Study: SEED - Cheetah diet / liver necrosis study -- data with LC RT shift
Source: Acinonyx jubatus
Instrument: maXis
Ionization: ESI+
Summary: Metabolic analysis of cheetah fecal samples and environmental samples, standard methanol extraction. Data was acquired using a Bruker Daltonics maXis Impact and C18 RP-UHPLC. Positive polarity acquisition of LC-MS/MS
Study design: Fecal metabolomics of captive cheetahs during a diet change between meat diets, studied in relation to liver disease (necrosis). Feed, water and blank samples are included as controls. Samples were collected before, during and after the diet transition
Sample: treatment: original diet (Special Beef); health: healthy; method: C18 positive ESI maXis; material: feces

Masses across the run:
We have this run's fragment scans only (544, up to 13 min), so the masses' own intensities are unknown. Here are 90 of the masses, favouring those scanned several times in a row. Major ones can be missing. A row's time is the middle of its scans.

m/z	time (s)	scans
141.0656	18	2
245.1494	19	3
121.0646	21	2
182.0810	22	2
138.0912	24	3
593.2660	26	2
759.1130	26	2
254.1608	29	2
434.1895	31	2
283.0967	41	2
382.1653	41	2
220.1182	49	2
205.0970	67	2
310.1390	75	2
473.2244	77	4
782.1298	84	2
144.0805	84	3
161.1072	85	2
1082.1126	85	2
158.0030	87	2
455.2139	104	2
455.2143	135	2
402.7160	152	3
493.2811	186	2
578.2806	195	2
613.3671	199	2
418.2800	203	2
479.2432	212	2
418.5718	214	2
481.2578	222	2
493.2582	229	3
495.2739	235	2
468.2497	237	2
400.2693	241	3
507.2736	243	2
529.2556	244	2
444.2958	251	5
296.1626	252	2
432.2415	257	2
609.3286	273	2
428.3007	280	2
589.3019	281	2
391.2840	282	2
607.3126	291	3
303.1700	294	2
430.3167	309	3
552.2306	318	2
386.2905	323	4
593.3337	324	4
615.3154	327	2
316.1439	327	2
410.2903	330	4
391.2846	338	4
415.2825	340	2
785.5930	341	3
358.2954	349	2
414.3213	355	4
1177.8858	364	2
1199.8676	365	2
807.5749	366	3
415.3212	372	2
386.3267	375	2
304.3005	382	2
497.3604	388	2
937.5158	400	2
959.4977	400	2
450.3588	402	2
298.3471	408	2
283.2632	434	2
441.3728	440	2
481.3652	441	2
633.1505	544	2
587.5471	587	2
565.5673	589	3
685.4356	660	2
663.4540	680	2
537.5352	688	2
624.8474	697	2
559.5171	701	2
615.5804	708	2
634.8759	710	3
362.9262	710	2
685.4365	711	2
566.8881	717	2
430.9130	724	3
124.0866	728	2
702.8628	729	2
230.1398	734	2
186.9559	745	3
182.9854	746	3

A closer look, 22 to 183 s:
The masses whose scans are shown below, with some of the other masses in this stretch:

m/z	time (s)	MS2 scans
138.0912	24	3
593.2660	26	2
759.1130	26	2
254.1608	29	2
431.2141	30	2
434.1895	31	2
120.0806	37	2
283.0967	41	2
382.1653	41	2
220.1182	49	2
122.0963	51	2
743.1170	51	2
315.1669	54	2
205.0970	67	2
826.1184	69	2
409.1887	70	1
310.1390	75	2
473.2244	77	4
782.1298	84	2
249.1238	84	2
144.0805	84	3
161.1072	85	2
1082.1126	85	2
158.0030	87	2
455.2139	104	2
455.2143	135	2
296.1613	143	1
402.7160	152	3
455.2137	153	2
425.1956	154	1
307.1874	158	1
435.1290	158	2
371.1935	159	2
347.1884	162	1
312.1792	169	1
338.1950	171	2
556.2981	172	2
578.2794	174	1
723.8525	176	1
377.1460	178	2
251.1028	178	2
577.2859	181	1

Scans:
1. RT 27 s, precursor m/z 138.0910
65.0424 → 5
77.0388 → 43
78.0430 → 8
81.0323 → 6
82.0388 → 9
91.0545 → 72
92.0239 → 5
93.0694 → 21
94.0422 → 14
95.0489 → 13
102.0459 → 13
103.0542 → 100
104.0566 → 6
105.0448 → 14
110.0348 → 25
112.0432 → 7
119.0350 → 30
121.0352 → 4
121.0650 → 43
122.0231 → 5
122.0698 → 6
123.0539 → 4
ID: The ion is C8H12NO+. Class: Benzene and substituted derivatives.
Annotated peaks:
  77.0388: C6H5+
  91.0545: C7H7+
  93.0694: C7H9+
  94.0422: C6H6O+•
  95.0489: C6H7O+
  102.0459: C8H6+•
  103.0542: C8H7+
  121.0650: C8H9O+

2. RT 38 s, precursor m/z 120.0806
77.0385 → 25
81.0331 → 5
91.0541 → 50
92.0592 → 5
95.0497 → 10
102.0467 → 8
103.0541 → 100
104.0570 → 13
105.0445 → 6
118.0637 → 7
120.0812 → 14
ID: The ion is C8H10N+.
Annotated peaks:
  77.0385: C6H5+
  91.0541: C7H7+
  103.0541: C8H7+
  120.0812: C8H10N+ precursor

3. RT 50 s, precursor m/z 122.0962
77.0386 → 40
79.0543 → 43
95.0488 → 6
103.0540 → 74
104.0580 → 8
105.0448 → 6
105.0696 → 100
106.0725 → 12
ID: The ion is C8H12N+. May be an in-source fragment.
Annotated peaks:
  77.0386: C6H5+
  79.0543: C6H7+
  105.0696: C8H9+

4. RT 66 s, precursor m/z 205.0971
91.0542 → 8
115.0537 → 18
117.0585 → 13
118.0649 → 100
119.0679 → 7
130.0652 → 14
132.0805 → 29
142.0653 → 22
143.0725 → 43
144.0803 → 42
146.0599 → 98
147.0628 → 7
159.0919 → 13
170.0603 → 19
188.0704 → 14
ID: Level 2: Tryptophan | C11H12N2O2 | [M+H]+ | NC(Cc1c[nH]c2ccccc12)C(=O)O. Belongs to Indoles and derivatives.
Annotated peaks:
  91.0542: C7H7+
  115.0537: C9H7+
  118.0649: C8H8N+
  130.0652: C9H8N+ indolylmethyl (quinolinium)
  132.0805: C9H10N+
  142.0653: C10H8N+
  143.0725: C10H9N+•
  144.0803: C10H10N+
  146.0599: C9H8NO+
  159.0919: C10H11N2+ tryptophan immonium
  170.0603: C11H8NO+
  188.0704: C11H10NO2+

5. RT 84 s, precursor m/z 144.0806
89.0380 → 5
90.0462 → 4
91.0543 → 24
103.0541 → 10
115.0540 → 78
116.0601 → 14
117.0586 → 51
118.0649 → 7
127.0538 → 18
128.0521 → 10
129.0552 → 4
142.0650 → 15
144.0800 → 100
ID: The ion is C10H10N+. Class: Indoles and derivatives.
Annotated peaks:
  89.0380: C7H5+
  91.0543: C7H7+
  103.0541: C8H7+
  115.0540: C9H7+
  118.0649: C8H8N+
  127.0538: C10H7+
  144.0800: C10H10N+ precursor

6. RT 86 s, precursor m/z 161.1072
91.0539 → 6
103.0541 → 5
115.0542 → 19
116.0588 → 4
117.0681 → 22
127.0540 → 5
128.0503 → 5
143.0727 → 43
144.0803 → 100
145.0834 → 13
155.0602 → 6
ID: Likely Tryptamine, NCCc1c[nH]c2ccccc12 (C10H12N2, [M+H]+). Class: Indoles and derivatives.
Annotated peaks:
  91.0539: C7H7+
  103.0541: C8H7+
  115.0542: C9H7+
  143.0727: C10H9N+•
  144.0803: C10H10N+
Chance of each structure for C10H12N2 [M+H]+:
  83% Tryptamine, NCCc1c[nH]c2ccccc12
  17% none of these

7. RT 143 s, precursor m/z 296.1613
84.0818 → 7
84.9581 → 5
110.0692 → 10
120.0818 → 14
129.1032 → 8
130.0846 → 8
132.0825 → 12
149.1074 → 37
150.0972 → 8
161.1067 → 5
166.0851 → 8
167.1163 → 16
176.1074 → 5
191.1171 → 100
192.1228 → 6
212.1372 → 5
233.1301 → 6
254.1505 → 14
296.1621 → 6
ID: Losses from the precursor: C2H2O to 254.1505. Fragments with one fitting formula: 161.1067 C10H13N2+, 149.1074 C9H13N2+.

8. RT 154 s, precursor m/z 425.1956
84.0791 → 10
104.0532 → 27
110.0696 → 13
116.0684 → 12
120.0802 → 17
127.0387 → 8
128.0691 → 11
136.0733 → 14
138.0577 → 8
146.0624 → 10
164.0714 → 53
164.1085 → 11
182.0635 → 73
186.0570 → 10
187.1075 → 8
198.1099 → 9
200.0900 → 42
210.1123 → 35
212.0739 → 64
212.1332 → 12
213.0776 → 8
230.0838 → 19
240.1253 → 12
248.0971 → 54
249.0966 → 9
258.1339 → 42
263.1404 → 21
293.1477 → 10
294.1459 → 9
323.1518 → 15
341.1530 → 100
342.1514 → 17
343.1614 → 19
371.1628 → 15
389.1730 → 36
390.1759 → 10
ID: Losses from the precursor: 2 H2O to 389.1730, 3 H2O to 371.1628. Fragments with one fitting formula: 127.0387 C6H7O3+, 120.0802 C8H10N+.

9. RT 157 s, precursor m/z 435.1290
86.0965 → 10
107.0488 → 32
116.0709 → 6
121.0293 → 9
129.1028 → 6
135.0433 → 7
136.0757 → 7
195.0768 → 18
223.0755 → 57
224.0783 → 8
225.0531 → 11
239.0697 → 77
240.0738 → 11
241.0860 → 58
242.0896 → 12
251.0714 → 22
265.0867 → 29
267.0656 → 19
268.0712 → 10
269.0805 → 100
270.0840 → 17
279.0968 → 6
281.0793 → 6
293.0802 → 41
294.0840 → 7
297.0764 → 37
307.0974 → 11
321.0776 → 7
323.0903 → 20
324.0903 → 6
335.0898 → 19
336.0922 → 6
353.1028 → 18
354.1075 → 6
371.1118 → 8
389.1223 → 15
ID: C21H23O10+; most likely C21H22O10 as [M+H]+. No structure assigned.
Annotated peaks:
  107.0488: C7H7O+
  135.0433: C8H7O2+
  223.0755: C15H11O2+
  239.0697: C15H11O3+
  241.0860: C15H13O3+
  267.0656: C16H11O4+
  269.0805: C16H13O4+
  293.0802: C18H13O4+
  297.0764: C17H13O5+
  323.0903: C19H15O5+
  335.0898: C20H15O5+
  353.1028: C20H17O6+
  371.1118: C20H19O7+
  389.1223: C20H21O8+
Chance of each structure for C21H22O10 [M+H]+:
  24% O=C1c2ccc(O)c(C3OC(CO)C(O)C(O)C3O)c2OC1(O)Cc1ccc(O)cc1
  76% none of these

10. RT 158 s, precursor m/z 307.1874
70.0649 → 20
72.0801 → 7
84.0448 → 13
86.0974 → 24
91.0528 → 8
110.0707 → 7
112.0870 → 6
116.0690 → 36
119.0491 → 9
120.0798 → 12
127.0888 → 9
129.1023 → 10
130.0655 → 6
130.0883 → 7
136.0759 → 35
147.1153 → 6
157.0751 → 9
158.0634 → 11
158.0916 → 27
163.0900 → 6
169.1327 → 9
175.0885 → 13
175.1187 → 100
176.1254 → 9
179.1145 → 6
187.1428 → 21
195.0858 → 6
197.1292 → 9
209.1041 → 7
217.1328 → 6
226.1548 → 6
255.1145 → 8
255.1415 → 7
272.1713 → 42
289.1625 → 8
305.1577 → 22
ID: Fragments with one fitting formula: 158.0916 C6H12N3O2+, 129.1023 C6H13N2O+, 112.0870 C5H10N3+, 110.0707 C5H8N3+, 84.0448 C4H6NO+, 72.0801 C4H10N+, 70.0649 C4H8N+.

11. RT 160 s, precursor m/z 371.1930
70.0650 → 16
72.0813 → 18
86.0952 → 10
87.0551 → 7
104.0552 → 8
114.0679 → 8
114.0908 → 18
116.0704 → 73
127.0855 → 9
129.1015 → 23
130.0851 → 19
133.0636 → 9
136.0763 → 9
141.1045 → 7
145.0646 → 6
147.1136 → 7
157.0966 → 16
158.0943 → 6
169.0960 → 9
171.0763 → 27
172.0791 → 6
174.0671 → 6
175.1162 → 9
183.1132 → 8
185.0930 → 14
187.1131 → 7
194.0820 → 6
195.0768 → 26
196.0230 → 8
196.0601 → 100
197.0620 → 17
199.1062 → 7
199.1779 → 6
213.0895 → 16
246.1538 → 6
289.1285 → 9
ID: Fragments with one fitting formula: 171.0763 C7H11N2O3+, 157.0966 C7H13N2O2+, 116.0704 C5H10NO2+, 87.0551 C3H7N2O+, 72.0813 C4H10N+, 70.0650 C4H8N+.

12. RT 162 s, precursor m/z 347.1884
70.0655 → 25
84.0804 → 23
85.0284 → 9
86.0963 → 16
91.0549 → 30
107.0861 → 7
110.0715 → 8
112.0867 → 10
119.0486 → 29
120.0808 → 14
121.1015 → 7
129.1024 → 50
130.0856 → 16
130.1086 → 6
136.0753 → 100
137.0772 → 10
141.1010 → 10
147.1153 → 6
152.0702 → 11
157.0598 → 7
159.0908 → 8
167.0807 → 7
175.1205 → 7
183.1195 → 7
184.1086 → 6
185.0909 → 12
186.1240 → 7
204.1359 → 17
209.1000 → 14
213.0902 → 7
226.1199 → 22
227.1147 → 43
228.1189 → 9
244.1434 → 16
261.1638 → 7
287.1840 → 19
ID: Fragments with one fitting formula: 136.0753 C8H10NO+, 129.1024 C6H13N2O+, 121.1015 C9H13+, 120.0808 C8H10N+, 112.0867 C5H10N3+, 86.0963 C5H12N+, 85.0284 C4H5O2+, 84.0804 C5H10N+, 70.0655 C4H8N+.

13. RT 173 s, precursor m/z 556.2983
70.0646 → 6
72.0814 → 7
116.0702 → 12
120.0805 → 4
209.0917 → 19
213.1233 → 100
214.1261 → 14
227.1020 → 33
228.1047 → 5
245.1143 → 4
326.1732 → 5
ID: C25H42N5O9+; most likely C25H41N5O9 as [M+H]+. No structure assigned.
Annotated peaks:
  70.0646: C4H8N+
  72.0814: C4H10N+
  116.0702: C5H10NO2+
  120.0805: C8H10N+
  209.0917: C10H13N2O3+
  213.1233: C10H17N2O3+
  227.1020: C10H15N2O4+
Chance of each structure for C25H41N5O9 [M+H]+:
  21% CC(=O)NC(C(=O)NC(C(=O)NC(C(=O)N1CCCC1C(=O)N1CCCC1C(=O)O)C(C)C)C(C)O)C(C)O (in silico)
  79% none of these

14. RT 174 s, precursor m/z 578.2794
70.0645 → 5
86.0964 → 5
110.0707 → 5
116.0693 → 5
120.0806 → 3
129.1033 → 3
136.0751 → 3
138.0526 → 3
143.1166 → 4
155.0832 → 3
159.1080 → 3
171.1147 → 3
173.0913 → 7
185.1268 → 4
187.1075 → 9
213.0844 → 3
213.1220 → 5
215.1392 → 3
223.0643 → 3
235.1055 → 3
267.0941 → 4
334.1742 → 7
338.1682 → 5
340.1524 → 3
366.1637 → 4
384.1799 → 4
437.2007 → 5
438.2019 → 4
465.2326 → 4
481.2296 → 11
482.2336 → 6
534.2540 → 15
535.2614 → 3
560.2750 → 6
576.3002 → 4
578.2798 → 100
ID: Comes out with scan 13, and the two masses fit one molecule, C25H41N5O9, as [M+H]+ there and [M+Na]+ here. That would make the ion C25H41N5NaO9+.
Annotated peaks:
  70.0645: C4H8N+
  86.0964: C5H12N+
  110.0707: C5H8N3+
  120.0806: C8H10N+
  136.0751: C8H10NO+
  138.0526: C5H9NNaO2+
  173.0913: C7H13N2O3+
  187.1075: C8H15N2O3+
  213.0844: C7H14N2NaO4+
  213.1220: C8H15N5O2+•
  215.1392: C10H19N2O3+
  235.1055: C10H16N2NaO3+
  334.1742: C15H25N3NaO4+
  338.1682: C14H25N3NaO5+
  340.1524: C18H23NNaO4+
  366.1637: C15H25N3NaO6+
  384.1799: C22H26NO5+
  437.2007: C18H30N4NaO7+
  438.2019: C24H28N3O5+
  481.2296: C22H33N4O8+
  578.2798: C25H41N5NaO9+ precursor

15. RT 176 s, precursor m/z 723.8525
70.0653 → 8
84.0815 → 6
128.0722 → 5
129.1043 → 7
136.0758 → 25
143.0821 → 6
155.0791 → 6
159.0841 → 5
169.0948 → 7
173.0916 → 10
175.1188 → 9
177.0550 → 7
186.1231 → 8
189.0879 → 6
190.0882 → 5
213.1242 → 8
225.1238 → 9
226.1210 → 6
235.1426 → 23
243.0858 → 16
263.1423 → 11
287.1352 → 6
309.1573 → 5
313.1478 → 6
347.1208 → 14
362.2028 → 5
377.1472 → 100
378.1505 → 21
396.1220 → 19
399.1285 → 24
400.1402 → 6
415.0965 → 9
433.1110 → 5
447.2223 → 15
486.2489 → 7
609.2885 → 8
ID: Fragments with one fitting formula: 173.0916 C7H13N2O3+, 136.0758 C8H10NO+, 70.0653 C4H8N+.

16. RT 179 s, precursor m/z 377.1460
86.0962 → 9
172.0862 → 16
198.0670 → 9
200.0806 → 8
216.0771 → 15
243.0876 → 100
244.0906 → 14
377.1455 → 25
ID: C17H20N4O6, seen as [M+H]+; assigned to Riboflavin, Cc1cc2nc3c(=O)[nH]c(=O)nc-3n(CC(O)C(O)C(O)CO)c2cc1C. Class: Pteridines and derivatives.
Annotated peaks:
  86.0962: C5H12N+
  172.0862: C10H10N3+
  216.0771: C11H10N3O2+
  243.0876: C12H11N4O2+
  377.1455: C17H21N4O6+ precursor
Chance of each structure for C17H20N4O6 [M+H]+:
  92% Riboflavin, Cc1cc2nc3c(=O)[nH]c(=O)nc-3n(CC(O)C(O)C(O)CO)c2cc1C
  8% none of these

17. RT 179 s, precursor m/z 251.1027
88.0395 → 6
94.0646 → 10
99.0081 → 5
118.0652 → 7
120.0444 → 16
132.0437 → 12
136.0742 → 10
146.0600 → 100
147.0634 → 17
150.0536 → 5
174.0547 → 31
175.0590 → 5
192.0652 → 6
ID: [M+H]+ of C12H14N2O4; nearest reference c1ccc(N)c(C(=O)CC(NC(C)=O)C(=O)O)c1, or a close isomer.
Annotated peaks:
  88.0395: C3H6NO2+
  94.0646: C6H8N+
  99.0081: C4H3O3+
  120.0444: C7H6NO+
  132.0437: C8H6NO+
  146.0600: C9H8NO+
  174.0547: C10H8NO2+
  192.0652: C10H10NO3+

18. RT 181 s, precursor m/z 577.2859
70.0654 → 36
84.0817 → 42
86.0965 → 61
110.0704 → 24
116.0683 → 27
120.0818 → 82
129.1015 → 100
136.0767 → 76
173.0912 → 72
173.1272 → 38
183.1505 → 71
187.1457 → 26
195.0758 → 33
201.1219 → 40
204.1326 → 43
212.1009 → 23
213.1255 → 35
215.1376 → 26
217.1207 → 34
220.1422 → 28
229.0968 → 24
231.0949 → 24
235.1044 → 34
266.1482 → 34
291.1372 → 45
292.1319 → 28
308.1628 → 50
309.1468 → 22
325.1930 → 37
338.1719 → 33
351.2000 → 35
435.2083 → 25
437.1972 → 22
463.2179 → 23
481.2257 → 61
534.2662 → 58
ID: Fragments with one fitting formula: 173.0912 C7H13N2O3+, 86.0965 C5H12N+, 70.0654 C4H8N+.

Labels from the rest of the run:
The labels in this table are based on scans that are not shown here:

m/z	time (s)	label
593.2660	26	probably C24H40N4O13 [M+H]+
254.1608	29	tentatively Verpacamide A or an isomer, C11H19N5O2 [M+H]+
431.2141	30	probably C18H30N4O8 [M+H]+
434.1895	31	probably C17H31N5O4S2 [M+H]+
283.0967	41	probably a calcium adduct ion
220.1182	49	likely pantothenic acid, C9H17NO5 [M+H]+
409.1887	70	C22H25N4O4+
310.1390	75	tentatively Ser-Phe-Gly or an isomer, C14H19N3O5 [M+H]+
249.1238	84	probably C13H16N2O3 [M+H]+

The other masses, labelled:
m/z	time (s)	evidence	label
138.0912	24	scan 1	C8H12NO+
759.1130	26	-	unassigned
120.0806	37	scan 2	C8H10N+
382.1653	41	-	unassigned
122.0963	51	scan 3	C8H12N+
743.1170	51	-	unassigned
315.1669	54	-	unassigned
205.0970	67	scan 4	putatively Tryptophan, C11H12N2O2 [M+H]+
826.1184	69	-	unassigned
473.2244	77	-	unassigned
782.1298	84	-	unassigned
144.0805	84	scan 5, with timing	probably [M+H-NH3]+ of the molecule that gives 161.1072 (likely Tryptamine)
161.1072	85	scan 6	likely Tryptamine, C10H12N2 [M+H]+
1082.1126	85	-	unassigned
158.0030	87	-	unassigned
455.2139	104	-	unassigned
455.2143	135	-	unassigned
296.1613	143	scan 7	unassigned
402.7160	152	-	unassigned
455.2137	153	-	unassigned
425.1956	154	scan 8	unassigned
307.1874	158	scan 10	unassigned
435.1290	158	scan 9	probably C21H22O10 [M+H]+
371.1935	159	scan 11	unassigned
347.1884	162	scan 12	unassigned
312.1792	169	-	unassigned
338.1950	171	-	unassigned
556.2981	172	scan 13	probably C25H41N5O9 [M+H]+
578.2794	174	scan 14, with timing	probably [M+Na]+ of the molecule that gives 556.2981 (C25H41N5O9)
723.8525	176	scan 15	unassigned
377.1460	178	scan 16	Riboflavin, C17H20N4O6 [M+H]+
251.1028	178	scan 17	tentatively CC(=O)NC(CC(=O)c1ccccc1N)C(=O)O or an isomer, C12H14N2O4 [M+H]+
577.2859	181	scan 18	unassigned

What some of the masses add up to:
- At 85 s, 2 masses probably come from one molecule, likely Tryptamine (C10H12N2): 161.1072 [M+H]+ and 144.0805 [M+H-NH3]+.
- At 172 s, 2 masses probably come from one molecule, C25H41N5O9: 556.2981 [M+H]+ and 578.2794 [M+Na]+.